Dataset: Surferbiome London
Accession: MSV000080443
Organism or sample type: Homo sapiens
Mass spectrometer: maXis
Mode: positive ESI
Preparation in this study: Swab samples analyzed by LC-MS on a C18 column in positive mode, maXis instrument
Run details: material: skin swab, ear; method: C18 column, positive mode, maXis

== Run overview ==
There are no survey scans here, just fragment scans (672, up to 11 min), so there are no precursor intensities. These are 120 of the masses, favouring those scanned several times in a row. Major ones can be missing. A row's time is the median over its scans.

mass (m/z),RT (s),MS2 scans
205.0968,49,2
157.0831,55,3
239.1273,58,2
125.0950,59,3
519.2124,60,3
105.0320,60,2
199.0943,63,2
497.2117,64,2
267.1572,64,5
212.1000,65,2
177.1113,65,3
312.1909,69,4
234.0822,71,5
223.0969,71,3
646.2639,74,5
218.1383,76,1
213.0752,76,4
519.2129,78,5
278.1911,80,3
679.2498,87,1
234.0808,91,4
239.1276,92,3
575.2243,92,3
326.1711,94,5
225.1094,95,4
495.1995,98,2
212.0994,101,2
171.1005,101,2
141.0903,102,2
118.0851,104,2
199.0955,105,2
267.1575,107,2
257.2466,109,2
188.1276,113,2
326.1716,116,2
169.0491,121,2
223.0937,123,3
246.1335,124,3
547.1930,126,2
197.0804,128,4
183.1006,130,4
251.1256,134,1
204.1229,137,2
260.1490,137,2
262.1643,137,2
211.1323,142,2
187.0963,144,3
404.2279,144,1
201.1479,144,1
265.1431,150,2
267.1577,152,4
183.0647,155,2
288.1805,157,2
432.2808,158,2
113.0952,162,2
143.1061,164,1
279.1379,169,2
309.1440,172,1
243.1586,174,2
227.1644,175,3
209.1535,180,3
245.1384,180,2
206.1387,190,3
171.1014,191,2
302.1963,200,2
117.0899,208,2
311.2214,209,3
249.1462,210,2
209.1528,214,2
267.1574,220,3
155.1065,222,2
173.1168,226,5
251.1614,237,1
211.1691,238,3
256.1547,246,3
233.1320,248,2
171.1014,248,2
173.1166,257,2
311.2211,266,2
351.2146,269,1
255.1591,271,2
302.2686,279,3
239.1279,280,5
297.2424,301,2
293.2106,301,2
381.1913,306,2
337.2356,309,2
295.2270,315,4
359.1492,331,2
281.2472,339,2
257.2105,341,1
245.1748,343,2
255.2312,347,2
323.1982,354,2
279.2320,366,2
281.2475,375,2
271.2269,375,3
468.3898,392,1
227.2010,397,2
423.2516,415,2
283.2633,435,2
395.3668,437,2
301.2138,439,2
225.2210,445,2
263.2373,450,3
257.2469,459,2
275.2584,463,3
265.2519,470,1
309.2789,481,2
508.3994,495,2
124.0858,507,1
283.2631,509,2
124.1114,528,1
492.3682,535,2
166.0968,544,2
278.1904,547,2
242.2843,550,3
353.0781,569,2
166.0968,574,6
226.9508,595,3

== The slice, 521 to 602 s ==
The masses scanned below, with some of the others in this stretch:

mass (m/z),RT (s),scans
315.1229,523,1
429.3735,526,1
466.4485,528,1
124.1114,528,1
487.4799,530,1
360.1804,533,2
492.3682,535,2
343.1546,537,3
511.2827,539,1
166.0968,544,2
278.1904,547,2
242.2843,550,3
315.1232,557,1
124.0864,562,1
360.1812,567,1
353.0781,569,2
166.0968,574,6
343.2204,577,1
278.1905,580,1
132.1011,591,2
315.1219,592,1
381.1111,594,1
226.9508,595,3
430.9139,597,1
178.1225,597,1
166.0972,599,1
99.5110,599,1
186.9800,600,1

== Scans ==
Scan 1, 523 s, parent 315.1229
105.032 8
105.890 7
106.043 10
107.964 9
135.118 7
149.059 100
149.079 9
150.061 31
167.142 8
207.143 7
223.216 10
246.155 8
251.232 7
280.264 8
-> [M+H]+ of C18H18O5; a weak lead is Diethylene glycol dibenzoate, O=C(OCCOCCOC(=O)c1ccccc1)c1ccccc1 or something close to it.
Ranked candidates for C18H18O5 [M+H]+:
- Diethylene glycol dibenzoate, O=C(OCCOCCOC(=O)c1ccccc1)c1ccccc1: 0.43
- none of these: 0.57
Peak formulas, by exact mass:
- 149.059 C9H9O2+
- 105.032 C7H5O+

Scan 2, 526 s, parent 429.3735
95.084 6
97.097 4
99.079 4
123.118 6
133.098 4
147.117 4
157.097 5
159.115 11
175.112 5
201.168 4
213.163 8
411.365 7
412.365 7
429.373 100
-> Composition C29H49O2+; not identified further.

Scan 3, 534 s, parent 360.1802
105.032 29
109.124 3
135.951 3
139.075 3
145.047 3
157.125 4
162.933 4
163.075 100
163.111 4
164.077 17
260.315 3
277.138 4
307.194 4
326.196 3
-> Composition C20H26NO5+; not identified further. This scan alone may not settle the call.
Peak formulas, by exact mass:
- 163.075 C10H11O2+

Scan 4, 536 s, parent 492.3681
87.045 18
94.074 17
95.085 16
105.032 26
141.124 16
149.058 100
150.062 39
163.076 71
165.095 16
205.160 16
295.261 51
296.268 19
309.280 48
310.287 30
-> Best ion formula, uncertain: C29H50NO5+. Some main peaks are unassigned, so the spectrum may be mixed.

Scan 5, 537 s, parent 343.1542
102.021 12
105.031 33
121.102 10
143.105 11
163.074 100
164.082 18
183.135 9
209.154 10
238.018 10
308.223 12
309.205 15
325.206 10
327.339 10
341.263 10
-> Likely Di(propylene glycol) dibenzoate, CC(COCC(C)OC(=O)c1ccccc1)OC(=O)c1ccccc1 or a close isomer (C20H22O5, [M+H]+).
Ranked candidates for C20H22O5 [M+H]+:
- Di(propylene glycol) dibenzoate, CC(COCC(C)OC(=O)c1ccccc1)OC(=O)c1ccccc1: 0.43
- 3-(3-benzoyloxypropoxy)propyl benzoate, O=C(OCCCOCCCOC(=O)c1ccccc1)c1ccccc1: 0.07
- 2-(2-benzoyloxypropoxy)propyl benzoate, CC(COC(=O)c1ccccc1)OCC(C)OC(=O)c1ccccc1: 0.06
- none of these: 0.44
Peak formulas, by exact mass:
- 164.082 C10H12O2+•
- 163.074 C10H11O2+
- 143.105 C8H15O2+
- 121.102 C9H13+

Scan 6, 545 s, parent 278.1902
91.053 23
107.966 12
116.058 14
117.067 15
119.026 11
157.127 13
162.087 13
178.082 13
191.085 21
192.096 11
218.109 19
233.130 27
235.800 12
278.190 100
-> Composition C20H24N+; not identified further.

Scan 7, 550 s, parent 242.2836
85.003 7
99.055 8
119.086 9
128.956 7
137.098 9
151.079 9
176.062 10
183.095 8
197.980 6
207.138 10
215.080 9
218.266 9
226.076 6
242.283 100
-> Best ion formula, uncertain: C16H36N+. This scan alone may not settle the call.

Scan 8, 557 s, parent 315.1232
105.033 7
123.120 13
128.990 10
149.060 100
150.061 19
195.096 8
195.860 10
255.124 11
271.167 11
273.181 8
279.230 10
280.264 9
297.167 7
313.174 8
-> Best ion formula, uncertain: C18H19O5+.
Ranked candidates for C18H18O5 [M+H]+:
- Diethylene glycol dibenzoate, O=C(OCCOCCOC(=O)c1ccccc1)c1ccccc1: 0.43
- none of these: 0.57
Peak formulas, by exact mass:
- 149.060 C9H9O2+
- 105.033 C7H5O+

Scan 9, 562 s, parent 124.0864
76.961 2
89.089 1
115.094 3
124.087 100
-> Best ion formula, uncertain: C6H10N3+. This scan alone may not settle the call.

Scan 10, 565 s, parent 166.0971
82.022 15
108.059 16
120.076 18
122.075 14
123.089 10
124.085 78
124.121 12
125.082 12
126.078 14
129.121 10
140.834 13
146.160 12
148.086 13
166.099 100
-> Neutral losses: H2O to 148.086, C2H2O to 124.085.

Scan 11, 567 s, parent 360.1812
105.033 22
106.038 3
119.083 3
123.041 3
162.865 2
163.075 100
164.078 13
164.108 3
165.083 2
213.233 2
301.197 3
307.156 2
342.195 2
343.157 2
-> Composition C20H26NO5+; not identified further. This scan alone may not settle the call.
Peak formulas, by exact mass:
- 163.075 C10H11O2+
- 105.033 C7H5O+

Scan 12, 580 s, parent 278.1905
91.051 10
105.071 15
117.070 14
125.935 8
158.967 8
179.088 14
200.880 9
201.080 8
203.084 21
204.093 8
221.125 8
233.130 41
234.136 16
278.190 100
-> Composition C20H24N+; not identified further.

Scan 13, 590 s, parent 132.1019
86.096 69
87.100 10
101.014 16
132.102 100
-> Ion C6H14NO2+, likely [M+H]+ of C6H13NO2; structure open. Class: Carboxylic acids and derivatives.
Ranked candidates for C6H13NO2 [M+H]+:
- Isoleucine, CCC(C)C(N)C(=O)O: 0.26
- Leucine, CC(C)CC(N)C(=O)O: 0.05
- none of these: 0.69
Peak formulas, by exact mass:
- 132.102 C6H14NO2+ (precursor)
- 86.096 C5H12N+

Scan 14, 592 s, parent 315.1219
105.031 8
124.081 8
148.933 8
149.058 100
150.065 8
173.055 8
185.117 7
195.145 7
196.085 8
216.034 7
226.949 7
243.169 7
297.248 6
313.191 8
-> Best ion formula, uncertain: C18H19O5+. This scan alone may not settle the call. Some main peaks are unassigned, so the spectrum may be mixed.

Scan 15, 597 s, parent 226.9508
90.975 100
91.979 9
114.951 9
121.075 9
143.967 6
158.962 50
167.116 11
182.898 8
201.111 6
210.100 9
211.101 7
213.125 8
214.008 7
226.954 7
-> Likely salt cluster ion.

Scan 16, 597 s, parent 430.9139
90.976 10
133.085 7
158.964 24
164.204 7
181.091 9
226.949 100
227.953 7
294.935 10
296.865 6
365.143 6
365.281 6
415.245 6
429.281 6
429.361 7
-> Likely salt cluster ion.

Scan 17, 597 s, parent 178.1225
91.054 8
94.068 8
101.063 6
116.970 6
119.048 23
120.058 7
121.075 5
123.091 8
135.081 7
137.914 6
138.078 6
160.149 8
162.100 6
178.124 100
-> Neutral losses: C3H9N to 119.048. Low-mass fragments fit 135.081 C9H11O+, 123.091 C7H11N2+, 91.054 C7H7+. Possible markers: 91.054 (benzyl or tropylium).

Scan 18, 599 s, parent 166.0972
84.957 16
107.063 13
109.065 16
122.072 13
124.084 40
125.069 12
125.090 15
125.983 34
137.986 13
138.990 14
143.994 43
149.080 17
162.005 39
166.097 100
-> Best ion formula, uncertain: C8H12N3O+. This scan alone may not settle the call. Some main peaks are unassigned, so the spectrum may be mixed.

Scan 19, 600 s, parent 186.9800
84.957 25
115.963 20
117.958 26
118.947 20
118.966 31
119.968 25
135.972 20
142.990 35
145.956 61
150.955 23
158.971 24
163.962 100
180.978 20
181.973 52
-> Likely inorganic or metal-containing ion.

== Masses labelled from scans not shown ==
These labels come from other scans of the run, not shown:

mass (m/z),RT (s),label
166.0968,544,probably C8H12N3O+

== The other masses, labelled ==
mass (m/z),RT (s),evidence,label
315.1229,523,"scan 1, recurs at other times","tentatively Diethylene glycol dibenzoate or an isomer, C18H18O5 [M+H]+, usually a lab contaminant (perhaps background, or a peak's tail)"
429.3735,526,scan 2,probably C29H49O2+
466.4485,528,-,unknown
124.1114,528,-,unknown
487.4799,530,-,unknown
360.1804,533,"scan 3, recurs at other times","probably C20H26NO5+ (perhaps background, or a peak's tail)"
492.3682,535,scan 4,tentatively C29H50NO5+ (the spectrum may be mixed)
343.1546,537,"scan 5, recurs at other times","likely Di(propylene glycol) dibenzoate or an isomer, C20H22O5 [M+H]+, usually a lab contaminant (perhaps background, or a peak's tail)"
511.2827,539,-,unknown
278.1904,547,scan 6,probably C20H24N+
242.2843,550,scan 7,tentatively C16H36N+
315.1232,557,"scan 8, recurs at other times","tentatively C18H19O5+ (perhaps background, or a peak's tail)"
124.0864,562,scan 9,tentatively C6H10N3+
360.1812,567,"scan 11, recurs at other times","probably C20H26NO5+ (perhaps background, or a peak's tail)"
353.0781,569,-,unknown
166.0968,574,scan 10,unknown
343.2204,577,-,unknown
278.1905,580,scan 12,probably C20H24N+
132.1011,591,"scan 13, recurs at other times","probably C6H13NO2 [M+H]+ (perhaps background, or a peak's tail)"
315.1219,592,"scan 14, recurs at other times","tentatively C18H19O5+ (the spectrum may be mixed) (perhaps background, or a peak's tail)"
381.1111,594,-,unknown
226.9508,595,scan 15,probably a salt cluster ion
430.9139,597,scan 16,probably a salt cluster ion
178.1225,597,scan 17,unknown
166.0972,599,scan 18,tentatively C8H12N3O+ (the spectrum may be mixed)
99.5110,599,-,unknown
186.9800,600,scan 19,probably an inorganic or metal-containing ion